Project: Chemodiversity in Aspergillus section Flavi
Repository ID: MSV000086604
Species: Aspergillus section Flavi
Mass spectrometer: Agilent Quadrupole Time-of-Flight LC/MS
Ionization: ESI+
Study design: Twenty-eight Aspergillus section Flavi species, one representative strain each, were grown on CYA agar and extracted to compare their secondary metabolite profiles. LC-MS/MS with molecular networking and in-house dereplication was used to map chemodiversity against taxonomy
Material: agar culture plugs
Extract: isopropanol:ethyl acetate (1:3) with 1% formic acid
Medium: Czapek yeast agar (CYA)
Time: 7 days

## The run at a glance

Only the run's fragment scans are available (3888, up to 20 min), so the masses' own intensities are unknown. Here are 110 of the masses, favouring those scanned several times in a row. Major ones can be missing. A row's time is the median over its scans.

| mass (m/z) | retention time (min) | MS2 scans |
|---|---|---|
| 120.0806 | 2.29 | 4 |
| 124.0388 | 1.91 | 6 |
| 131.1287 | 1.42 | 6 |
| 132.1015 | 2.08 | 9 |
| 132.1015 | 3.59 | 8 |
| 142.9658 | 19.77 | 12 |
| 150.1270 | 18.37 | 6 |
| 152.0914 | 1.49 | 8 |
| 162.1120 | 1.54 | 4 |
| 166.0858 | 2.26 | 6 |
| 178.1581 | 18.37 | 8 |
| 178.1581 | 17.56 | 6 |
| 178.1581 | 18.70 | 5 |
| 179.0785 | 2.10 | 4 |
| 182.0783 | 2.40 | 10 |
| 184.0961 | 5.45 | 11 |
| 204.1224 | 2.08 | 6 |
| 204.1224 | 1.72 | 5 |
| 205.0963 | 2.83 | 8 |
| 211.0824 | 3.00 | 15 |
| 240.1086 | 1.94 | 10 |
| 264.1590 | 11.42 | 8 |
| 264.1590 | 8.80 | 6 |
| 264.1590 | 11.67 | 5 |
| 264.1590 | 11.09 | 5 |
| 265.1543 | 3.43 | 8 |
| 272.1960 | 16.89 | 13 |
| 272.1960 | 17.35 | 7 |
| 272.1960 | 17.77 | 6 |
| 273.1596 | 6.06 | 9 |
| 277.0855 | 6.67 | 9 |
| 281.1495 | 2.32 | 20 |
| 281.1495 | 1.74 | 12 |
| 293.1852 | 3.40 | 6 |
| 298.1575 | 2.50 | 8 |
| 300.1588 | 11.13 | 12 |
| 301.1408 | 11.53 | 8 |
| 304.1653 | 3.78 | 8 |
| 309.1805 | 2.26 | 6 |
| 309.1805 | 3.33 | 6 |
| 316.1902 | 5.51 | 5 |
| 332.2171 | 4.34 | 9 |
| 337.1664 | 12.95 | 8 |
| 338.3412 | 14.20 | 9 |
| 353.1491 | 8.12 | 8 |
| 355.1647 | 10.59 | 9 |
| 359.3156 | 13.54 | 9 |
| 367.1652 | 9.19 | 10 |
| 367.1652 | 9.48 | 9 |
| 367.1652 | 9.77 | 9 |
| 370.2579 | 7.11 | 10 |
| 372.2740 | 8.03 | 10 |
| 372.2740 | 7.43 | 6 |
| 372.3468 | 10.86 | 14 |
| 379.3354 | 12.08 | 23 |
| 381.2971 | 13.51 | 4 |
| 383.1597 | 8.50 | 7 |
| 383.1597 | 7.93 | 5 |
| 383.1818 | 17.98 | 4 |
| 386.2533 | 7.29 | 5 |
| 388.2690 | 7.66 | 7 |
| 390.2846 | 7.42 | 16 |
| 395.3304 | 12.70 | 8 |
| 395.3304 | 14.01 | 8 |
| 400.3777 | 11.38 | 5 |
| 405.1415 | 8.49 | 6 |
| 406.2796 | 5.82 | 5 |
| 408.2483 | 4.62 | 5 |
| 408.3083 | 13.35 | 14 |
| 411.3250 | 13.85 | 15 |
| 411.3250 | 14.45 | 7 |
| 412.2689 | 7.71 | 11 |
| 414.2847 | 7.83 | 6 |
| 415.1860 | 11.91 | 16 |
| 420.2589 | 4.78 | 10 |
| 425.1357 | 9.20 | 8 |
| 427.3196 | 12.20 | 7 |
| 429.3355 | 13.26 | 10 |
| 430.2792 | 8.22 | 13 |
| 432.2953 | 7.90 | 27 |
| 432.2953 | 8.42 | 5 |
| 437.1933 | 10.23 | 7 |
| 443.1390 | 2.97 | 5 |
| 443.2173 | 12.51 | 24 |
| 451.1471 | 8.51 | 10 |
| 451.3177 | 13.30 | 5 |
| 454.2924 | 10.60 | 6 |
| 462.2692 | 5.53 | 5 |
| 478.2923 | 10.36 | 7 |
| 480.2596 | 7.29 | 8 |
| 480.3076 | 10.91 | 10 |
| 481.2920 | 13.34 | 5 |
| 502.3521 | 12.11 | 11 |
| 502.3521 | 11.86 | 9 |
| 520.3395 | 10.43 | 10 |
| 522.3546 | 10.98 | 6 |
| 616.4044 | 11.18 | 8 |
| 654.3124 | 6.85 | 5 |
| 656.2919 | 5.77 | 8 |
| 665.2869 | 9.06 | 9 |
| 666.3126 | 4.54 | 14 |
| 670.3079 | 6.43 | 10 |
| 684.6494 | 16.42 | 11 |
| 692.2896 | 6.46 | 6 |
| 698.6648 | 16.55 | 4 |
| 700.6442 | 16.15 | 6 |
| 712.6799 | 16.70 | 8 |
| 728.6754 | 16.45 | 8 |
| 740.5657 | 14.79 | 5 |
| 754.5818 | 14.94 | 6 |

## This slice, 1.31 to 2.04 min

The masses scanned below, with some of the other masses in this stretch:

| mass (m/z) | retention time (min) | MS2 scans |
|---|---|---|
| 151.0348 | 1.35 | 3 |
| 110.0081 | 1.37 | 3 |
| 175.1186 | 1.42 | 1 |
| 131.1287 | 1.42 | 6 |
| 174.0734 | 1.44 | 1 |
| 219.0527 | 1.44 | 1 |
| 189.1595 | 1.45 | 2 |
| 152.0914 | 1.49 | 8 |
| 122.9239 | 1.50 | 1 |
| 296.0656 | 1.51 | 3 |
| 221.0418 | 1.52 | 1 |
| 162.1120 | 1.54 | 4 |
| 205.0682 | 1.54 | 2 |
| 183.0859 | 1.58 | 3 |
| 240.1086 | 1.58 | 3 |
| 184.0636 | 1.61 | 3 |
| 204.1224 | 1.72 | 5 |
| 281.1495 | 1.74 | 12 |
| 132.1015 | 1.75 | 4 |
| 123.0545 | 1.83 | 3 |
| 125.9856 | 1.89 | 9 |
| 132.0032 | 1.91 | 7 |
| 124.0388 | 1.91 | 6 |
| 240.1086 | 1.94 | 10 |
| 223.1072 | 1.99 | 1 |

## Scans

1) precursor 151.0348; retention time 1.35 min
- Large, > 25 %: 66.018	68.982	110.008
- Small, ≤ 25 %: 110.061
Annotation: Ion formula probably C3H7N2O5+. This ion alone may not settle the call. Confidence 0.71.
Peak formulas, by exact mass: 110.008 CH4NO5+ loss of C2H3N

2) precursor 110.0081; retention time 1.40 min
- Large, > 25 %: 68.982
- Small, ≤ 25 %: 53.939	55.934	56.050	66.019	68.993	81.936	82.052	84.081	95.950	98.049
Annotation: Ion formula probably CH4NO5+. Much of the strong signal is not assigned to this ion.

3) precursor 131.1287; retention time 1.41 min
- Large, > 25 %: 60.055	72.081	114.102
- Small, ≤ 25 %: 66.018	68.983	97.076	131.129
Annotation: [M+H]+ of C5H14N4: Agmatine, N=C(N)NCCCCN. Confidence 0.95.
Possible structures for C5H14N4 [M+H]+ (probability): Agmatine, N=C(N)NCCCCN 0.95; none of these 0.05
Peak formulas, by exact mass: 131.129 precursor; 114.102 C5H12N3+ loss of NH3; 72.081 C4H10N+ loss of CH5N3

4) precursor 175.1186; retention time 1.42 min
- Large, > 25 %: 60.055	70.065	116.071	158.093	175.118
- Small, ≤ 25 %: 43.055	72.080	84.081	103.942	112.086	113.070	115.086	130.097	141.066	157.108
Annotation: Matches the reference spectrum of Arginine. Formula C6H14N4O2, ion [M+H]+, structure N=C(N)NCCCC(N)C(=O)O.
Peak formulas, by exact mass: 175.118 precursor; 158.093 C6H12N3O2+ loss of NH3; 157.108 C6H13N4O+ loss of H2O; 130.097 C5H12N3O+ loss of CH3NO; 116.071 C5H10NO2+ loss of CH5N3; 115.086 C5H11N2O+ loss of CH4N2O; 112.086 C5H10N3+ loss of CH5NO2; 72.080 C4H10N+ loss of C2H5N3O2; 70.065 C4H8N+ loss of C2H7N3O2

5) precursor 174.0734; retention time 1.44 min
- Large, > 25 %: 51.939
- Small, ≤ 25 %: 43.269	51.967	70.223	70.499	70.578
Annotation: The ion is C5H13NNaO4+. This ion alone may not settle the call. Much of the strong signal is not assigned to this ion.

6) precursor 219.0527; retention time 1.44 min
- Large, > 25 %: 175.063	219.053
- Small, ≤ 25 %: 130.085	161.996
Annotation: Ion formula probably C8H12ClN2O3+. This scan alone may not settle the call. Confidence 0.75.
Peak formulas, by exact mass: 219.053 precursor; 175.063 C7H12ClN2O+ loss of CO2; 161.996 C5H5ClNO3+ loss of C3H7N

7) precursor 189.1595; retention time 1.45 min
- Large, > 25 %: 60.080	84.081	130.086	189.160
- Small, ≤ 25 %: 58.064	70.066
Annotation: C9H20N2O2, seen as [M+H]+. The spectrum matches Nepsilon,nepsilon,nepsilon-trimethyllysine, C[N+](C)(C)CCCCC(N)C(=O)[O-] (MSI level 2).
Peak formulas, by exact mass: 189.160 precursor; 130.086 C6H12NO2+ loss of C3H9N; 84.081 C5H10N+ loss of C4H11NO2; 60.080 C3H10N+ protonated trimethylamine

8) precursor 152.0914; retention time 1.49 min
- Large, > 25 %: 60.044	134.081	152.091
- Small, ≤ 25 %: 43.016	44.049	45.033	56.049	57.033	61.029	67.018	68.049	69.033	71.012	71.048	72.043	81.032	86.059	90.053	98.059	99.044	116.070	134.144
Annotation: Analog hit: 2-amino-3,4,5,6-tetrahydroxyhexanal | NC(C=O)C(O)C(O)C(O)CO | [M+H]+ | delta -27.9949 | -CO. So [M+H]+ of C5H13NO4. The formula is firmer than the structure.
Peak formulas, by exact mass: 152.091 precursor; 134.081 C5H12NO3+ loss of H2O; 116.070 C5H10NO2+ loss of 2 H2O; 99.044 C5H7O2+ loss of 2 H2O + NH3; 98.059 C5H8NO+ loss of 3 H2O; 69.033 C4H5O+; 68.049 C4H6N+; 61.029 C2H5O2+ loss of C3H9NO2; 60.044 C2H6NO+ loss of C3H8O3; 57.033 C3H5O+; 56.049 C3H6N+; 45.033 C2H5O+ loss of C3H9NO3; 44.049 C2H6N+ loss of C3H8O4

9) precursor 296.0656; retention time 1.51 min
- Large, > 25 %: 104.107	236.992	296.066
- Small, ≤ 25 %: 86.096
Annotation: [M+K]+ of C8H20NO6P: Glycero-3-phosphocholine, C[N+](C)(C)CCOP(=O)([O-])OCC(O)CO. Confidence 0.95.
Possible structures for C8H20NO6P [M+K]+ (probability): Glycero-3-phosphocholine, C[N+](C)(C)CCOP(=O)([O-])OCC(O)CO 0.95; none of these 0.05
Peak formulas, by exact mass: 296.066 precursor; 236.992 C5H11KO6P+ loss of C3H9N; 104.107 C5H14NO+ choline; 86.096 C5H12N+

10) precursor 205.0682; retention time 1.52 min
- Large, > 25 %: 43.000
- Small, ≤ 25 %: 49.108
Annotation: Ion formula probably C6H14NaO6+. This scan alone may not settle the call. Much of the strong signal is not assigned to this ion.

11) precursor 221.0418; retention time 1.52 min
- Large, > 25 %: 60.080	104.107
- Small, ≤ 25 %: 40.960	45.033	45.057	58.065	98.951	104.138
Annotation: The ion is C6H14KO6+. This ion alone may not settle the call. Much of the strong signal is not assigned to this ion.

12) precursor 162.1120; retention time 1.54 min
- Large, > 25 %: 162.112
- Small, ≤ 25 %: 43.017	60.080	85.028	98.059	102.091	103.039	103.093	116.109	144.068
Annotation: The ion is C7H16NO3+. Confidence 1.00.
Peak formulas, by exact mass: 162.112 precursor; 103.039 C4H7O3+ loss of C3H9N; 102.091 C5H12NO+ loss of C2H4O2; 85.028 C4H5O2+; 60.080 C3H10N+ loss of C4H6O3; 43.017 C2H3O+ loss of C5H13NO2

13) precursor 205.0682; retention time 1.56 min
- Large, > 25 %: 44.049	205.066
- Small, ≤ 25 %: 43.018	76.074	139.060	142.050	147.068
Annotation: Ion formula probably C6H14NaO6+. This scan alone may not settle the call.

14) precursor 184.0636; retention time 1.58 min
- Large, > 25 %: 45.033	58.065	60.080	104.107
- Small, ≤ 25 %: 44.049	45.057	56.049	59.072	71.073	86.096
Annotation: [M]+ of C5H14NO4S, probably choline sulfate, C[N+](C)(C)CCOS(=O)(=O)[O-]. Confidence 0.83.
Possible structures for C5H13NO4S [M]+ (probability): choline sulfate, C[N+](C)(C)CCOS(=O)(=O)[O-] 0.83; none of these 0.17
Peak formulas, by exact mass: 104.107 C5H14NO+ choline; 86.096 C5H12N+ loss of H2O4S; 60.080 C3H10N+ protonated trimethylamine; 58.065 C3H8N+ dimethyliminium; 56.049 C3H6N+; 45.033 C2H5O+ loss of C3H9NO3S; 44.049 C2H6N+ loss of C3H8O4S

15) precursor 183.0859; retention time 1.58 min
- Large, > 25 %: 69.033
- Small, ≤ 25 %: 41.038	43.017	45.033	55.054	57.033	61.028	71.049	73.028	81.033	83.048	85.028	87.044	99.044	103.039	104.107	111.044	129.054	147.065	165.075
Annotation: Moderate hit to Mannitol, OCC(O)C(O)C(O)C(O)CO; C6H14O6 as [M+H]+. The formula is firmer than the structure.
Peak formulas, by exact mass: 165.075 C6H13O5+ loss of H2O; 147.065 C6H11O4+ loss of 2 H2O; 129.054 C6H9O3+ loss of 3 H2O; 111.044 C6H7O2+; 103.039 C4H7O3+; 99.044 C5H7O2+; 87.044 C4H7O2+; 85.028 C4H5O2+; 83.048 C5H7O+; 81.033 C5H5O+; 73.028 C3H5O2+; 71.049 C4H7O+; 69.033 C4H5O+; 61.028 C2H5O2+ loss of C4H10O4; 57.033 C3H5O+; 55.054 C4H7+

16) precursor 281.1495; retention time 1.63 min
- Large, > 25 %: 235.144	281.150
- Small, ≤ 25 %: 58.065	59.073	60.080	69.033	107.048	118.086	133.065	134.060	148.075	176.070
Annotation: Ion formula probably C14H21N2O4+. Confidence 0.90.
Possible structures for C14H20N2O4 [M+H]+ (probability): CCC(C)C(N=Cc1c(CO)cnc(C)c1O)C(=O)O 0.17; Val-Tyr, CC(C)C(N)C(=O)NC(Cc1ccc(O)cc1)C(=O)O 0.03; none of these 0.80
Peak formulas, by exact mass: 281.150 precursor; 235.144 C13H19N2O2+ loss of CH2O2; 176.070 C10H10NO2+ loss of C4H11NO2; 148.075 C9H10NO+ loss of C5H11NO3; 134.060 C8H8NO+ loss of C6H13NO3; 133.065 C9H9O+ loss of C5H12N2O3; 107.048 C7H7O+ loss of C7H14N2O3; 60.080 C3H10N+; 58.065 C3H8N+

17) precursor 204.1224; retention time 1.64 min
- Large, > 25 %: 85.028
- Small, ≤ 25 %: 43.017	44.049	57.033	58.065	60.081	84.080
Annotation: Putatively Acetylcarnitine (C9H17NO4, [M+H]+): CC(=O)OC(CC(=O)[O-])C[N+](C)(C)C.
Peak formulas, by exact mass: 85.028 C4H5O2+ acylcarnitine marker; 84.080 C5H10N+ loss of C4H8O4; 60.081 C3H10N+ protonated trimethylamine; 58.065 C3H8N+ dimethyliminium; 57.033 C3H5O+ loss of C6H13NO3; 44.049 C2H6N+ loss of C7H12O4; 43.017 C2H3O+ loss of C7H15NO3

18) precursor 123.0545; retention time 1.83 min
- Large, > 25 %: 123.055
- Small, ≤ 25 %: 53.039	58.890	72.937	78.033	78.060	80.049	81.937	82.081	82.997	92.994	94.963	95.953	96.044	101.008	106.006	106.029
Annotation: [M+H]+ of C6H6N2O; a weak lead is Nicotinamide, NC(=O)c1cccnc1 or something close to it. Confidence 0.55.
Possible structures for C6H6N2O [M+H]+ (probability): Nicotinamide, NC(=O)c1cccnc1 0.33; none of these 0.67
Peak formulas, by exact mass: 123.055 precursor; 106.029 C6H4NO+ loss of NH3; 96.044 C5H6NO+ loss of HCN; 80.049 C5H6N+ loss of HNCO; 78.033 C5H4N+ loss of CH3NO; 53.039 C4H5+ loss of C2H2N2O

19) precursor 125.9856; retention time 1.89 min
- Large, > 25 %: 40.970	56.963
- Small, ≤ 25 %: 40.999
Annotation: Likely inorganic or metal-containing ion. This scan alone may not settle the call. Confidence 0.78.

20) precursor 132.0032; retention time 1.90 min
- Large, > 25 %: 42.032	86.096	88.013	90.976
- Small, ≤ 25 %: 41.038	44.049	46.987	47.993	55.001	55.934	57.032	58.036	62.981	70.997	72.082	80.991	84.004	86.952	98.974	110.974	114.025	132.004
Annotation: Probably not a sample metabolite as such: salt cluster ion, C3H4NO2Na2+. This scan alone may not settle the call. Confidence 0.95.

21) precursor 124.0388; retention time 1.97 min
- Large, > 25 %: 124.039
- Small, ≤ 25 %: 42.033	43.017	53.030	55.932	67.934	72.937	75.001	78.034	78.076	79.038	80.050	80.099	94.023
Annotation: [M+H]+ of C6H5NO2, probably nicotinic acid, O=C(O)c1cccnc1. This scan alone may not settle the call. Confidence 0.83.
Possible structures for C6H5NO2 [M+H]+ (probability): nicotinic acid, O=C(O)c1cccnc1 0.83; none of these 0.17
Peak formulas, by exact mass: 124.039 precursor; 80.050 C5H6N+ loss of CO2; 78.034 C5H4N+ loss of CH2O2; 43.017 C2H3O+ loss of C4H3NO; 42.033 C2H4N+ loss of C4H2O2

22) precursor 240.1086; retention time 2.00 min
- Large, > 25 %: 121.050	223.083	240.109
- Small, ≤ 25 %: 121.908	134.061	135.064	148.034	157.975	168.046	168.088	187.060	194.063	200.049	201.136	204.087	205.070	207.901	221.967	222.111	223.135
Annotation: Likely formula C9H13N5O3 ([M+H]+, ion C9H14N5O3+). Confidence 0.95.
Peak formulas, by exact mass: 240.109 precursor; 223.083 C9H11N4O3+ loss of NH3; 204.087 C9H10N5O+ loss of 2 H2O; 187.060 C9H7N4O+ loss of 2 H2O + NH3; 168.088 C6H10N5O+ loss of C3H4O2; 121.050 C5H5N4+ loss of C4H9NO3

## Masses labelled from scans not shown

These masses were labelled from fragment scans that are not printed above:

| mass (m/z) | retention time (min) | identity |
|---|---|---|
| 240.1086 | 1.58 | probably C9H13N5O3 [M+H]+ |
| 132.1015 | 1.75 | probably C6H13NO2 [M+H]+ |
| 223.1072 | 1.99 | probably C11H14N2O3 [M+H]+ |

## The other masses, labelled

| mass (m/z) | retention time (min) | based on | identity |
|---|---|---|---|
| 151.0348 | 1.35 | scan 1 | tentatively C3H7N2O5+ |
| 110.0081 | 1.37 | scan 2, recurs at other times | tentatively CH4NO5+ (the spectrum may be mixed) (perhaps background, or a peak's tail) |
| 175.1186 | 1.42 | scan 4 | putatively Arginine, C6H14N4O2 [M+H]+ |
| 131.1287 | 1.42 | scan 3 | Agmatine, C5H14N4 [M+H]+ |
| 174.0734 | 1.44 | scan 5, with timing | probably [M+Na]+ of the molecule that gives 152.0914 (C5H13NO4) |
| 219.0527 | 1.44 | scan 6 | tentatively C8H12ClN2O3+ |
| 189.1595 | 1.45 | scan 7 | putatively Nepsilon,nepsilon,nepsilon-trimethyllysine, C9H20N2O2 [M+H]+ |
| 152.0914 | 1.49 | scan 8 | probably C5H13NO4 [M+H]+ |
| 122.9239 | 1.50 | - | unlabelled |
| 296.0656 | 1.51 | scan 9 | Glycero-3-phosphocholine, C8H20NO6P [M+K]+ |
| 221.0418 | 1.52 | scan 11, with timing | probably [M+K]+ of the molecule that gives 183.0859 (tentatively Mannitol or an isomer) |
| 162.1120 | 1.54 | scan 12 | C7H16NO3+ |
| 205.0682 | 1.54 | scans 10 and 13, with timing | probably [M+Na]+ of the molecule that gives 183.0859 (tentatively Mannitol or an isomer) |
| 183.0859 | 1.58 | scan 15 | tentatively Mannitol or an isomer, C6H14O6 [M+H]+ |
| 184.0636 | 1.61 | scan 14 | likely choline sulfate, C5H14NO4S [M]+ |
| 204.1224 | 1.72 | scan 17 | putatively Acetylcarnitine, C9H17NO4 [M+H]+ |
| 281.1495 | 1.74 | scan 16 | tentatively C14H21N2O4+ |
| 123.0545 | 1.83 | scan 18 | tentatively Nicotinamide or an isomer, C6H6N2O [M+H]+ |
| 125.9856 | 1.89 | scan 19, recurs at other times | probably an inorganic or metal-containing ion (perhaps background, or a peak's tail) |
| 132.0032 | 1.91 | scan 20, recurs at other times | probably a salt cluster ion (perhaps background, or a peak's tail) |
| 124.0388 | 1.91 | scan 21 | likely nicotinic acid, C6H5NO2 [M+H]+ |
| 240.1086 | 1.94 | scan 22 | probably C9H13N5O3 [M+H]+ |

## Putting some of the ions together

- At 1.49 min, 2 masses probably come from one molecule, C5H13NO4: 152.0914 [M+H]+ and 174.0734 [M+Na]+.
- At 1.58 min, 3 masses probably come from one molecule, tentatively Mannitol or an isomer (C6H14O6): 183.0859 [M+H]+, 205.0682 [M+Na]+ and 221.0418 [M+K]+.